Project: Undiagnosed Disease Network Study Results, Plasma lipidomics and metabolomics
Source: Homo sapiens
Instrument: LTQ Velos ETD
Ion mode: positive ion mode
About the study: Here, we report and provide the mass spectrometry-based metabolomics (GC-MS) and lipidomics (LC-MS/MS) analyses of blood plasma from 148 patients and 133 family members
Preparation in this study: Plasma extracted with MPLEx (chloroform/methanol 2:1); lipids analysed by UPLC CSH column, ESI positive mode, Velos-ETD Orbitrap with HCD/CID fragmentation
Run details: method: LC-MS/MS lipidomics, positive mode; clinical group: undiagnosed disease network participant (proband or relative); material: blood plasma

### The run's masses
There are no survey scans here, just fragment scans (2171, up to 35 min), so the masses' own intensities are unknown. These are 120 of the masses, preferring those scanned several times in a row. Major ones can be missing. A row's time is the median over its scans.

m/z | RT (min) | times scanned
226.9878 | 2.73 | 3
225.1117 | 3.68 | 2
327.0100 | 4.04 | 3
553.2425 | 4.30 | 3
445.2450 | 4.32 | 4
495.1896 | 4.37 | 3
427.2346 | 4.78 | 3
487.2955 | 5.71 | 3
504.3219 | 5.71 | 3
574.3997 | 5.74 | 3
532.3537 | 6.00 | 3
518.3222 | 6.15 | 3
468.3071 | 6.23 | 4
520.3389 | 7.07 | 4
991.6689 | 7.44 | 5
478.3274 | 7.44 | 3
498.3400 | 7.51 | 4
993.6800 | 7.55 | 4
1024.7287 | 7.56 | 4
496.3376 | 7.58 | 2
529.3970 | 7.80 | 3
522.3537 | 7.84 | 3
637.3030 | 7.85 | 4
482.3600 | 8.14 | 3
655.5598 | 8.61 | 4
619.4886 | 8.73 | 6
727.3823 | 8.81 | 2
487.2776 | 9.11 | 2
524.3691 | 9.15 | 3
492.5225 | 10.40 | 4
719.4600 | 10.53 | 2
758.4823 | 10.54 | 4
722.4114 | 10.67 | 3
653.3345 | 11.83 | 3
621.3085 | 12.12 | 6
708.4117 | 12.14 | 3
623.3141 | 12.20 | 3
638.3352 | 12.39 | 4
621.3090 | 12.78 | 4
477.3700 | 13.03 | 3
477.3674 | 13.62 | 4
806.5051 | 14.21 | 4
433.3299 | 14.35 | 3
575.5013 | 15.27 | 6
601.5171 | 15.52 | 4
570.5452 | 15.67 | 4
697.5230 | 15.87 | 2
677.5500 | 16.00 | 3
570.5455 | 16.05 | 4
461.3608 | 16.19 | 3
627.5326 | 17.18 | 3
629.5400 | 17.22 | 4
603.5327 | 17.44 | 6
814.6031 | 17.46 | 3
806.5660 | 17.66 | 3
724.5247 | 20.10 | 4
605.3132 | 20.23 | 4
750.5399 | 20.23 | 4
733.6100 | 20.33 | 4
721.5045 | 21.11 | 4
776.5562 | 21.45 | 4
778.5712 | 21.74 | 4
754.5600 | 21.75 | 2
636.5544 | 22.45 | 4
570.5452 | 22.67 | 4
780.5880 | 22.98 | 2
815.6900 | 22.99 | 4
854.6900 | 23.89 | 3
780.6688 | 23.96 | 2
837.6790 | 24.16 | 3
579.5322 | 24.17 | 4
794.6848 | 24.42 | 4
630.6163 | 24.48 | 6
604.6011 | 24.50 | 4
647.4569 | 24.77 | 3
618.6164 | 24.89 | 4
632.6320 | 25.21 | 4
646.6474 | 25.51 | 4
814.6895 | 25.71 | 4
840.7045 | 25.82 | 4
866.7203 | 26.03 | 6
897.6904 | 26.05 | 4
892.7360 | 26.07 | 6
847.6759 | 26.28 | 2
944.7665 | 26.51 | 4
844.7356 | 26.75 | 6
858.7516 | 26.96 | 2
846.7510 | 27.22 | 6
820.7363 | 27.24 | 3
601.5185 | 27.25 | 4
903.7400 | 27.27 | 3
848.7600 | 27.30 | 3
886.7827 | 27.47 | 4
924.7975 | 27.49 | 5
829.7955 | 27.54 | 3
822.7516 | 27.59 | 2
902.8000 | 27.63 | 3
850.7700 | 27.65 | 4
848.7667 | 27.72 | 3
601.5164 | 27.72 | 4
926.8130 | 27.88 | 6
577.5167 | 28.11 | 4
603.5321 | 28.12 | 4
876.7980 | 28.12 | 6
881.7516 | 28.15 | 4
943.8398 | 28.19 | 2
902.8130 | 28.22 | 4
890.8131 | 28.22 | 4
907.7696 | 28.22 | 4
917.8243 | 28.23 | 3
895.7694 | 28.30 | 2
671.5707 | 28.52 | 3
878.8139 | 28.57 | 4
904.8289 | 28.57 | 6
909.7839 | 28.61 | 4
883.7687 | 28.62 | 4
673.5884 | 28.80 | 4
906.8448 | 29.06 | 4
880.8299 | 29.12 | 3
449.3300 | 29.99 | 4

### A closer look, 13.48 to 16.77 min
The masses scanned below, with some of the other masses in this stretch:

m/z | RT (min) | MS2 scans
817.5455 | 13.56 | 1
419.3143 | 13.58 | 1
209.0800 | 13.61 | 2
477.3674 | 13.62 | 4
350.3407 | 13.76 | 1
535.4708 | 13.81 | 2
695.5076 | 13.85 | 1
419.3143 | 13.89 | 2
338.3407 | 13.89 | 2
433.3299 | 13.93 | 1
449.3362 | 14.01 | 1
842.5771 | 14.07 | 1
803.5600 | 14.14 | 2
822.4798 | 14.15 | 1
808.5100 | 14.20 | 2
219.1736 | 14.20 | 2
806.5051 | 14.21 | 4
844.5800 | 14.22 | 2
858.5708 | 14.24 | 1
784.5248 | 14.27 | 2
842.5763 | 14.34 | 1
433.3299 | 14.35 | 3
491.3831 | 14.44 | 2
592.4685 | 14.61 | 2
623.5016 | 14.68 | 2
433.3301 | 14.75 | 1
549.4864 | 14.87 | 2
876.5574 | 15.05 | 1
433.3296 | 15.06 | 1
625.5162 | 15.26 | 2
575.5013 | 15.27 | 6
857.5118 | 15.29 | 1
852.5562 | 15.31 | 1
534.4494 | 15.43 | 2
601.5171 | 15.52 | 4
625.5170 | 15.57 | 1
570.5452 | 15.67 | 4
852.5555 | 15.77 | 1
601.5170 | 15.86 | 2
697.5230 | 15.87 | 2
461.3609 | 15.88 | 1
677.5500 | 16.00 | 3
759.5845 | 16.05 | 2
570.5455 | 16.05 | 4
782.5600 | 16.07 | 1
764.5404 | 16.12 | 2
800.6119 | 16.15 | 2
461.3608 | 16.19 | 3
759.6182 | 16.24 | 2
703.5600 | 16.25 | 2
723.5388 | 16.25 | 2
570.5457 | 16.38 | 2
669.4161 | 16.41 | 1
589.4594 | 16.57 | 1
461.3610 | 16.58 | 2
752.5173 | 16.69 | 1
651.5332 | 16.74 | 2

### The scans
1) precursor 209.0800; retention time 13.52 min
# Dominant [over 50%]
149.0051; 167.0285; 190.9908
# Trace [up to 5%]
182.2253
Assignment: Ion formula probably C11H13O4+. Much of the strong signal is not assigned to this ion.

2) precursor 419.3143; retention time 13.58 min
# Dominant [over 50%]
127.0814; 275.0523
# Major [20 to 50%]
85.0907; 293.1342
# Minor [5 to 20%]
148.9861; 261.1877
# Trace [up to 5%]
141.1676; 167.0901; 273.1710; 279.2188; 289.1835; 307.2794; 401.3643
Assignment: Ion formula C26H43O4+; adduct and structure open. A better scan would help confirm this. Much of the strong signal is not assigned to this ion.

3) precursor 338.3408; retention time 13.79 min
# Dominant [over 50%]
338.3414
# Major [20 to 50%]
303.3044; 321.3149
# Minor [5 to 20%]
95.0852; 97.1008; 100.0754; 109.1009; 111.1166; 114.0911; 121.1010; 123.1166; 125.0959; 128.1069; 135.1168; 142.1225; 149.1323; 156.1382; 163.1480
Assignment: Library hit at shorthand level: FA 22:1 amide | C22H43NO | [M+H]+.
Peaks:
- 338.3414 C22H44NO+ (precursor)
- 321.3149 C22H41O+ (loss of NH3)
- 303.3044 C22H39+ (loss of H2O + NH3)
- 163.1480 C12H19+
- 156.1382 C9H18NO+ (loss of C13H26)
- 149.1323 C11H17+
- 142.1225 C8H16NO+ (loss of C14H28)
- 135.1168 C10H15+
- 128.1069 C7H14NO+
- 123.1166 C9H15+
- 121.1010 C9H13+
- 114.0911 C6H12NO+
- 111.1166 C8H15+
- 109.1009 C8H13+
- 97.1008 C7H13+

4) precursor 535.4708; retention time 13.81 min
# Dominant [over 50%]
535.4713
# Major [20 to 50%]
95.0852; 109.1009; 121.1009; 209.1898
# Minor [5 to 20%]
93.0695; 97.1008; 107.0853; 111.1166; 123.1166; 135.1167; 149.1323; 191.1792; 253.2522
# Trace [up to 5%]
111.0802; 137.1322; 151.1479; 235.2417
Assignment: Ion formula C34H63O4+; adduct and structure open. (p = 0.95).
Peaks:
- 535.4713 C34H63O4+ (precursor)
- 253.2522 C17H33O+
- 235.2417 C17H31+
- 209.1898 C14H25O+
- 191.1792 C14H23+
- 151.1479 C11H19+
- 149.1323 C11H17+
- 137.1322 C10H17+
- 135.1167 C10H15+
- 123.1166 C9H15+
- 121.1009 C9H13+
- 111.1166 C8H15+
- 111.0802 C7H11O+
- 109.1009 C8H13+
- 107.0853 C8H11+
- 97.1008 C7H13+
- 95.0852 C7H11+
- 93.0695 C7H9+

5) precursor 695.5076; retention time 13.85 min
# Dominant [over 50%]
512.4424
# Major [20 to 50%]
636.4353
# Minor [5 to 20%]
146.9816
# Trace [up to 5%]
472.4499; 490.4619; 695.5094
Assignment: Ion C37H73N2NaO6P+, likely [M+Na]+ of C37H73N2O6P; structure open. (p = 0.99).
Peaks:
- 695.5094 C37H73N2NaO6P+ (precursor)
- 636.4353 C34H64NNaO6P+ (loss of C3H9N)
- 512.4424 C32H59NNaO2+ (loss of C5H14NO4P)
- 146.9816 C2H5NaO4P+

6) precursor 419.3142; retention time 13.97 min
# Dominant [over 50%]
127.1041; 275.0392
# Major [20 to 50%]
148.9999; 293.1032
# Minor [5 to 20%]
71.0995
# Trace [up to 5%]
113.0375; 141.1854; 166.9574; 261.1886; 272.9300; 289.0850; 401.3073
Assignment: Ion formula C26H43O4+; adduct and structure open. A better scan would help confirm this. Much of the strong signal is not assigned to this ion.

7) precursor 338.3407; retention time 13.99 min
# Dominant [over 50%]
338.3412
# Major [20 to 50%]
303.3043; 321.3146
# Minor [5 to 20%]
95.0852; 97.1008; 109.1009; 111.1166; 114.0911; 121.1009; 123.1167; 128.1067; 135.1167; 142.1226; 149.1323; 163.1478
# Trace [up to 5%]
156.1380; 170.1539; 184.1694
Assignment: FA 22:1 amide, C22H43NO, [M+H]+ (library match).
Peaks:
- 338.3412 C22H44NO+ (precursor)
- 321.3146 C22H41O+ (loss of NH3)
- 303.3043 C22H39+ (loss of H2O + NH3)
- 184.1694 C11H22NO+ (loss of C11H22)
- 170.1539 C10H20NO+ (loss of C12H24)
- 163.1478 C12H19+
- 156.1380 C9H18NO+ (loss of C13H26)
- 149.1323 C11H17+
- 142.1226 C8H16NO+ (loss of C14H28)
- 135.1167 C10H15+
- 128.1067 C7H14NO+
- 123.1167 C9H15+
- 121.1009 C9H13+
- 114.0911 C6H12NO+
- 111.1166 C8H15+
- 109.1009 C8H13+
- 97.1008 C7H13+

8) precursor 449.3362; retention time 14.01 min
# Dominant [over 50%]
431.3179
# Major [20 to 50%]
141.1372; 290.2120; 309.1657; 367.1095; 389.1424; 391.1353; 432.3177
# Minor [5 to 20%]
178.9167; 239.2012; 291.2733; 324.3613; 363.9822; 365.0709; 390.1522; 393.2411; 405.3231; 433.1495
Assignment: Ion formula probably C26H45N2O4+. A better scan would help confirm this. Much of the strong signal is not assigned to this ion.

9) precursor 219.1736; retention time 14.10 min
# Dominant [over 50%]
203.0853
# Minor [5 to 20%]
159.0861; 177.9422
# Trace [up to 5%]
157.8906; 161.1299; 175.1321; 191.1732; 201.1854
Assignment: Ion formula probably C15H23O+. Much of the strong signal is not assigned to this ion.

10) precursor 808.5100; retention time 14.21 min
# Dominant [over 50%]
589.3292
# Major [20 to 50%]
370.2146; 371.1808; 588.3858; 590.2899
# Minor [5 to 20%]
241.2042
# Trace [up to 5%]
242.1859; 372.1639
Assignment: Ion formula probably C48H69N3NaO6+. The selected precursor is its M+2 isotope peak. (p = 0.53)

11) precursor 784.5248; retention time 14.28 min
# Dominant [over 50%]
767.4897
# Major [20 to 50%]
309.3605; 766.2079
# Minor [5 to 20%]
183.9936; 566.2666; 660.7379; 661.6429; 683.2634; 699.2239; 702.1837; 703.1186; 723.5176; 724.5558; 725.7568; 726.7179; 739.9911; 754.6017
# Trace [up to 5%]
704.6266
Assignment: Ion formula probably C48H70N3O6+. Another ion of the same compound would help confirm this.

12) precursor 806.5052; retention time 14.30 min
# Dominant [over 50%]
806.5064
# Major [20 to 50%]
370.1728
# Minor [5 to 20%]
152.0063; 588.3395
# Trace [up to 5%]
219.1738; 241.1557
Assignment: Tentatively CC(C)Cc1cc(Cn2c(=O)n(Cc3cc(CC(C)C)c(O)c(C(C)(C)C)c3)c(=O)n(Cc3cc(CC(C)C)c(O)c(C(C)(C)C)c3)c2=O)cc(C(C)(C)C)c1O or a related isomer (C48H69N3O6, [M+Na]+). (p = 0.51).
Peaks:
- 806.5064 C48H69N3NaO6+ (precursor)
- 588.3395 C33H47N3NaO5+
- 370.1728 C18H25N3NaO4+
- 241.1557 C15H22NaO+
- 219.1738 C15H23O+
- 152.0063 C3H3N3NaO3+

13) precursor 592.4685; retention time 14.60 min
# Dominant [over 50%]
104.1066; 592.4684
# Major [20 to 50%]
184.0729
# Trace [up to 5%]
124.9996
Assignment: Lipid LPC O-24:1 (C32H66NO6P, [M+H]+); chains and positions are not fixed. (p = 0.94).
Peaks:
- 592.4684 C32H67NO6P+ (precursor)
- 184.0729 C5H15NO4P+
- 124.9996 C2H6O4P+
- 104.1066 C5H14NO+

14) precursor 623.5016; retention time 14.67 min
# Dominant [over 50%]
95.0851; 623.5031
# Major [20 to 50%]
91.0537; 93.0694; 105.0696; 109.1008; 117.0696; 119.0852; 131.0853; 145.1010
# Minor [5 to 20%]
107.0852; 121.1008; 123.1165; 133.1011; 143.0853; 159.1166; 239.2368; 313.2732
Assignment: Ion C41H67O4+, likely [M+H-H2O]+ of C41H68O5; structure open. (p = 0.96).
Peaks:
- 623.5031 C41H67O4+ (precursor)
- 313.2732 C19H37O3+
- 239.2368 C16H31O+
- 159.1166 C12H15+
- 145.1010 C11H13+
- 143.0853 C11H11+
- 133.1011 C10H13+
- 131.0853 C10H11+
- 123.1165 C9H15+
- 121.1008 C9H13+
- 119.0852 C9H11+
- 117.0696 C9H9+
- 109.1008 C8H13+
- 107.0852 C8H11+
- 105.0696 C8H9+
- 95.0851 C7H11+
- 93.0694 C7H9+
- 91.0537 C7H7+

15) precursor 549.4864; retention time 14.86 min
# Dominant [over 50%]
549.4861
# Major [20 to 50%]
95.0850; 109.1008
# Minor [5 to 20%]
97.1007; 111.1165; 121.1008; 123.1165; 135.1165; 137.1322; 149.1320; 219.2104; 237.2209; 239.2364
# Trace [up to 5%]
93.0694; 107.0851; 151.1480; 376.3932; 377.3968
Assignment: Ion formula C35H65O4+; adduct and structure open. (p = 0.99).
Peaks:
- 549.4861 C35H65O4+ (precursor)
- 239.2364 C16H31O+
- 237.2209 C16H29O+
- 219.2104 C16H27+
- 151.1480 C11H19+
- 149.1320 C11H17+
- 137.1322 C10H17+
- 135.1165 C10H15+
- 123.1165 C9H15+
- 121.1008 C9H13+
- 111.1165 C8H15+
- 109.1008 C8H13+
- 107.0851 C8H11+
- 97.1007 C7H13+
- 95.0850 C7H11+
- 93.0694 C7H9+

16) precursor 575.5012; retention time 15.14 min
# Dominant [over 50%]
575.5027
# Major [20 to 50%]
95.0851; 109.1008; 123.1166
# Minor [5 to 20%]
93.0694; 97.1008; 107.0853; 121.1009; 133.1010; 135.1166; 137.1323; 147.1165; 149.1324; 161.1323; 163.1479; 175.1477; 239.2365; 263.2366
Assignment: Ion formula C37H67O4+; adduct and structure open. (p = 0.99).
Peaks:
- 575.5027 C37H67O4+ (precursor)
- 263.2366 C18H31O+
- 239.2365 C16H31O+
- 175.1477 C13H19+
- 163.1479 C12H19+
- 161.1323 C12H17+
- 149.1324 C11H17+
- 147.1165 C11H15+
- 137.1323 C10H17+
- 135.1166 C10H15+
- 133.1010 C10H13+
- 123.1166 C9H15+
- 121.1009 C9H13+
- 109.1008 C8H13+
- 107.0853 C8H11+
- 97.1008 C7H13+
- 95.0851 C7H11+
- 93.0694 C7H9+

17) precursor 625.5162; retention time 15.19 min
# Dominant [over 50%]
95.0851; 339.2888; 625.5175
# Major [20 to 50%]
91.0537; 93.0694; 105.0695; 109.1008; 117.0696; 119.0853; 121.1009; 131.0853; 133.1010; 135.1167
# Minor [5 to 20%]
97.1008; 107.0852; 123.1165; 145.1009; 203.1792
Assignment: Ion C41H69O4+, likely [M+H-H2O]+ of C41H70O5; structure open. (p = 0.98). Likely class: Glycerolipids.
Peaks:
- 625.5175 C41H69O4+ (precursor)
- 339.2888 C21H39O3+
- 203.1792 C15H23+
- 145.1009 C11H13+
- 135.1167 C10H15+
- 133.1010 C10H13+
- 131.0853 C10H11+
- 123.1165 C9H15+
- 121.1009 C9H13+
- 119.0853 C9H11+
- 117.0696 C9H9+
- 109.1008 C8H13+
- 107.0852 C8H11+
- 105.0695 C8H9+
- 97.1008 C7H13+
- 95.0851 C7H11+
- 93.0694 C7H9+
- 91.0537 C7H7+

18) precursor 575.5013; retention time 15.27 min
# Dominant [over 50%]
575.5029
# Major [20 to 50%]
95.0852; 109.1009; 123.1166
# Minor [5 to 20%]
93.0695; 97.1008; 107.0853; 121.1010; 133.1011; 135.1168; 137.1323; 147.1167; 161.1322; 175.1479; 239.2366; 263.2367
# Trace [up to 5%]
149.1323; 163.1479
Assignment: Ion formula C37H67O4+; adduct and structure open. (p = 0.99).
Peaks:
- 575.5029 C37H67O4+ (precursor)
- 263.2367 C18H31O+
- 239.2366 C16H31O+
- 175.1479 C13H19+
- 163.1479 C12H19+
- 161.1322 C12H17+
- 149.1323 C11H17+
- 147.1167 C11H15+
- 137.1323 C10H17+
- 135.1168 C10H15+
- 133.1011 C10H13+
- 123.1166 C9H15+
- 121.1010 C9H13+
- 109.1009 C8H13+
- 107.0853 C8H11+
- 97.1008 C7H13+
- 95.0852 C7H11+
- 93.0695 C7H9+

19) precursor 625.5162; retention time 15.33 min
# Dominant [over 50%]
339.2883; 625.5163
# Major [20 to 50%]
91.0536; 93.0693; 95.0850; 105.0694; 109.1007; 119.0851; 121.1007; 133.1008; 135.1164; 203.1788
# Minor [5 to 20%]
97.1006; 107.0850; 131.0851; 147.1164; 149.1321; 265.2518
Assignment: Ion C41H69O4+, likely [M+H-H2O]+ of C41H70O5; structure open. (p = 0.98). Likely class: Glycerolipids.
Peaks:
- 625.5163 C41H69O4+ (precursor)
- 339.2883 C21H39O3+
- 265.2518 C18H33O+
- 203.1788 C15H23+
- 149.1321 C11H17+
- 147.1164 C11H15+
- 135.1164 C10H15+
- 133.1008 C10H13+
- 131.0851 C10H11+
- 121.1007 C9H13+
- 119.0851 C9H11+
- 109.1007 C8H13+
- 107.0850 C8H11+
- 105.0694 C8H9+
- 97.1006 C7H13+
- 95.0850 C7H11+
- 93.0693 C7H9+
- 91.0536 C7H7+

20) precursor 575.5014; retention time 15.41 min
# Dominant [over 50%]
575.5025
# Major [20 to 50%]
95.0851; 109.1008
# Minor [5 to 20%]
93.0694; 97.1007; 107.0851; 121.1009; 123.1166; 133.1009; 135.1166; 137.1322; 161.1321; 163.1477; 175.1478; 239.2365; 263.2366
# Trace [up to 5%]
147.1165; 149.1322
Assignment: Ion formula C37H67O4+; adduct and structure open. (p = 0.99).
Peaks:
- 575.5025 C37H67O4+ (precursor)
- 263.2366 C18H31O+
- 239.2365 C16H31O+
- 175.1478 C13H19+
- 163.1477 C12H19+
- 161.1321 C12H17+
- 149.1322 C11H17+
- 147.1165 C11H15+
- 137.1322 C10H17+
- 135.1166 C10H15+
- 133.1009 C10H13+
- 123.1166 C9H15+
- 121.1009 C9H13+
- 109.1008 C8H13+
- 107.0851 C8H11+
- 97.1007 C7H13+
- 95.0851 C7H11+
- 93.0694 C7H9+

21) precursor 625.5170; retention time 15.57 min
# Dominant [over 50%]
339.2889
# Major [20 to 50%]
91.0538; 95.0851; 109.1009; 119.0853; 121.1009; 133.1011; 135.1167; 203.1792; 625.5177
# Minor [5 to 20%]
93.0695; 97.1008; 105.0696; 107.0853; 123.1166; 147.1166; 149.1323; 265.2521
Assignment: Ion C41H69O4+, likely [M+H-H2O]+ of C41H70O5; structure open. (p = 0.98).
Peaks:
- 625.5177 C41H69O4+ (precursor)
- 339.2889 C21H39O3+
- 265.2521 C18H33O+
- 203.1792 C15H23+
- 149.1323 C11H17+
- 147.1166 C11H15+
- 135.1167 C10H15+
- 133.1011 C10H13+
- 123.1166 C9H15+
- 121.1009 C9H13+
- 119.0853 C9H11+
- 109.1009 C8H13+
- 107.0853 C8H11+
- 105.0696 C8H9+
- 97.1008 C7H13+
- 95.0851 C7H11+
- 93.0695 C7H9+
- 91.0538 C7H7+

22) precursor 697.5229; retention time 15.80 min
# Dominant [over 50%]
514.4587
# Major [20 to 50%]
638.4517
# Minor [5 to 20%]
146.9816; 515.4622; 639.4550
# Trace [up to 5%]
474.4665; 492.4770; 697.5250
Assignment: Lipid SM 32:1;O2 (C37H75N2O6P, [M+Na]+); chains and positions are not fixed. (p = 0.97).
Peaks:
- 697.5250 C37H75N2NaO6P+ (precursor)
- 638.4517 C34H66NNaO6P+ (loss of C3H9N)
- 514.4587 C32H61NNaO2+ (loss of C5H14NO4P)
- 146.9816 C2H5NaO4P+

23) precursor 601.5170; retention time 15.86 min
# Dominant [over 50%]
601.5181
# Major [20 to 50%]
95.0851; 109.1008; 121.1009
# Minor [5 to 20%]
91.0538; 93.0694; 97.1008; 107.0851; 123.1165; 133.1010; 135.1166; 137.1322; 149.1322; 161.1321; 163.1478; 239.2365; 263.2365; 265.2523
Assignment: Ion C39H69O4+, likely [M+H-H2O]+ of C39H70O5; structure open. (p = 0.96).
Peaks:
- 601.5181 C39H69O4+ (precursor)
- 265.2523 C18H33O+
- 263.2365 C18H31O+
- 239.2365 C16H31O+
- 163.1478 C12H19+
- 161.1321 C12H17+
- 149.1322 C11H17+
- 137.1322 C10H17+
- 135.1166 C10H15+
- 133.1010 C10H13+
- 123.1165 C9H15+
- 121.1009 C9H13+
- 109.1008 C8H13+
- 107.0851 C8H11+
- 97.1008 C7H13+
- 95.0851 C7H11+
- 93.0694 C7H9+
- 91.0538 C7H7+

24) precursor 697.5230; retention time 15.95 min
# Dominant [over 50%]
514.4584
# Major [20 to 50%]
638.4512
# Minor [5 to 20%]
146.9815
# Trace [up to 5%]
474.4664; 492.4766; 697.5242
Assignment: Lipid SM 32:1;O2 (C37H75N2O6P, [M+Na]+); chains and positions are not fixed. (p = 0.97).
Peaks:
- 697.5242 C37H75N2NaO6P+ (precursor)
- 638.4512 C34H66NNaO6P+ (loss of C3H9N)
- 514.4584 C32H61NNaO2+ (loss of C5H14NO4P)
- 146.9815 C2H5NaO4P+

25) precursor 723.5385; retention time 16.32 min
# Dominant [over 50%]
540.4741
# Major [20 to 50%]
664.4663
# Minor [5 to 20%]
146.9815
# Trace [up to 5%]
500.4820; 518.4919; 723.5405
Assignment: Lipid SM 34:2;O2 (C39H77N2O6P, [M+Na]+); chains and positions are not fixed. (p = 0.98).
Peaks:
- 723.5405 C39H77N2NaO6P+ (precursor)
- 664.4663 C36H68NNaO6P+ (loss of C3H9N)
- 540.4741 C34H63NNaO2+ (loss of C5H14NO4P)
- 146.9815 C2H5NaO4P+

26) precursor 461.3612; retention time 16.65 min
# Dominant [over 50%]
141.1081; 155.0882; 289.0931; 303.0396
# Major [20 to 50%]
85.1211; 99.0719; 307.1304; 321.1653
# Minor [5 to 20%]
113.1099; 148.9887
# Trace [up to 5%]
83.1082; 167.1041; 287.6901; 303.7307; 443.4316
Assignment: Ion formula C29H49O4+; adduct and structure open. A better scan would help confirm this. Much of the strong signal is not assigned to this ion.

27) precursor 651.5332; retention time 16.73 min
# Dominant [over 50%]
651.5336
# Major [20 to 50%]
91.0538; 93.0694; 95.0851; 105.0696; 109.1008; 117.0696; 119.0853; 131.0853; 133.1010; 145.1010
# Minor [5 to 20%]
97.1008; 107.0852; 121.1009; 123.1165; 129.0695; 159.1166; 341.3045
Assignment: Ion C43H71O4+, likely [M+H-H2O]+ of C43H72O5; structure open. (p = 0.95).
Peaks:
- 651.5336 C43H71O4+ (precursor)
- 341.3045 C21H41O3+
- 159.1166 C12H15+
- 145.1010 C11H13+
- 133.1010 C10H13+
- 131.0853 C10H11+
- 129.0695 C10H9+
- 123.1165 C9H15+
- 121.1009 C9H13+
- 119.0853 C9H11+
- 117.0696 C9H9+
- 109.1008 C8H13+
- 107.0852 C8H11+
- 105.0696 C8H9+
- 97.1008 C7H13+
- 95.0851 C7H11+
- 93.0694 C7H9+
- 91.0538 C7H7+

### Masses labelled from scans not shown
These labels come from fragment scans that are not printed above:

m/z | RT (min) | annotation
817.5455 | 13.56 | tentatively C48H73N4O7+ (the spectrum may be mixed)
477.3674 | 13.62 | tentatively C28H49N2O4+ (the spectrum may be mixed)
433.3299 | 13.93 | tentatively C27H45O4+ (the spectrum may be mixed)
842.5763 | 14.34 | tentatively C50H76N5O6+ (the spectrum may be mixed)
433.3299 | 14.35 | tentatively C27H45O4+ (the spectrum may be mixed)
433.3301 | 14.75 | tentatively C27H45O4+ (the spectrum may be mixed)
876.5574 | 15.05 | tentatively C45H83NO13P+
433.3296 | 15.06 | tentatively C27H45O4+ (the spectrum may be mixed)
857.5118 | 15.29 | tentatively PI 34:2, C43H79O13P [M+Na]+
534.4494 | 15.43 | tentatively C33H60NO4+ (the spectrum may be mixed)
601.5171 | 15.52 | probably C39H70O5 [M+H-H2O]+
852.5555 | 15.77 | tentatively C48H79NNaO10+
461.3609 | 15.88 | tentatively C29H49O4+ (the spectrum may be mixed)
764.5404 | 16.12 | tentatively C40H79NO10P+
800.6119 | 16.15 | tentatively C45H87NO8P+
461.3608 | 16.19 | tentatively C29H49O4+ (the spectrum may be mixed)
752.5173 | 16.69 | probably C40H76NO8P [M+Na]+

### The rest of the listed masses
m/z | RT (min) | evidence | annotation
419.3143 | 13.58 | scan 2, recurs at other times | probably C26H43O4+ (the spectrum may be mixed) (perhaps background, or a peak's tail)
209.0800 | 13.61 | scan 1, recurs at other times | tentatively C11H13O4+ (the spectrum may be mixed) (perhaps background, or a peak's tail)
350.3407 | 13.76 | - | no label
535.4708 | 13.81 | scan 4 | C34H63O4+
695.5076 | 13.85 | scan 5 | probably C37H73N2O6P [M+Na]+
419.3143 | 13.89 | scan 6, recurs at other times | probably C26H43O4+ (the spectrum may be mixed) (perhaps background, or a peak's tail)
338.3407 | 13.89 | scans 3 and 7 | putatively FA 22:1 amide, C22H43NO [M+H]+, usually a lab contaminant
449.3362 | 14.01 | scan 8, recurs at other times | tentatively C26H45N2O4+ (the spectrum may be mixed) (perhaps background, or a peak's tail)
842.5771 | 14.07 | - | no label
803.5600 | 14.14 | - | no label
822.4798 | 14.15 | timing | probably [M+K]+ of the molecule that gives 806.5051 (C48H69N3O6), usually a lab contaminant
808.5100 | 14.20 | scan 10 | perhaps an isotope peak of C48H69N3NaO6+
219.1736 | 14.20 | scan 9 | tentatively C15H23O+ (the spectrum may be mixed)
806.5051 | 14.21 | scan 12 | tentatively CC(C)Cc1cc(Cn2c(=O)n(Cc3cc(CC(C)C)c(O)c(C(C)(C)C)c3)c(=O)n(Cc3cc(CC(C)C)c(O)c(C(C)(C)C)c3)c2=O)cc(C(C)(C)C)c1O or an isomer, C48H69N3O6 [M+Na]+, usually a lab contaminant
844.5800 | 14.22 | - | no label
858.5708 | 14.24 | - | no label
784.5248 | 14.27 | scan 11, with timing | probably [M+H]+ of the molecule that gives 806.5051 (C48H69N3O6), usually a lab contaminant
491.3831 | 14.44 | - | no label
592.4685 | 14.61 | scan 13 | LPC O-24:1, C32H66NO6P [M+H]+
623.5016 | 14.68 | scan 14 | probably C41H68O5 [M+H-H2O]+
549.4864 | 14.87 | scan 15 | C35H65O4+
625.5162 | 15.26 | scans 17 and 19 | probably C41H70O5 [M+H-H2O]+
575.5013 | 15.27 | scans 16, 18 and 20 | C37H67O4+
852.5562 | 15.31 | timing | probably [M+NH4]+ of the molecule that gives 857.5118 (tentatively PI 34:2)
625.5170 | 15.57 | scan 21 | probably C41H70O5 [M+H-H2O]+
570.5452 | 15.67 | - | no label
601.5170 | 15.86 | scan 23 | probably C39H70O5 [M+H-H2O]+
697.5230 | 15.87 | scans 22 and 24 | SM 32:1;O2, C37H75N2O6P [M+Na]+
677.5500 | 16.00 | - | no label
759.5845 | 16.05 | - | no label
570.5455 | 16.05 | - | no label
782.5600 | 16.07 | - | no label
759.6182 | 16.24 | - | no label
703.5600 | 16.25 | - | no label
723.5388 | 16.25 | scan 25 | SM 34:2;O2, C39H77N2O6P [M+Na]+
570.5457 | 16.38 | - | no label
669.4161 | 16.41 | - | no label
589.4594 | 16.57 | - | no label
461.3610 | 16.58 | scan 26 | probably C29H49O4+ (the spectrum may be mixed)
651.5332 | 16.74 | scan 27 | probably C43H72O5 [M+H-H2O]+

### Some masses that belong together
- At 14.21 min, 3 masses probably come from one molecule, tentatively CC(C)Cc1cc(Cn2c(=O)n(Cc3cc(CC(C)C)c(O)c(C(C)(C)C)c3)c(=O)n(Cc3cc(CC(C)C)c(O)c(C(C)(C)C)c3)c2=O)cc(C(C)(C)C)c1O or an isomer (C48H69N3O6), usually a lab contaminant: 806.5051 [M+Na]+, 784.5248 [M+H]+ and 822.4798 [M+K]+.
- At 15.29 min, 2 masses probably come from one molecule, tentatively PI 34:2 (C43H79O13P): 857.5118 [M+Na]+ and 852.5562 [M+NH4]+.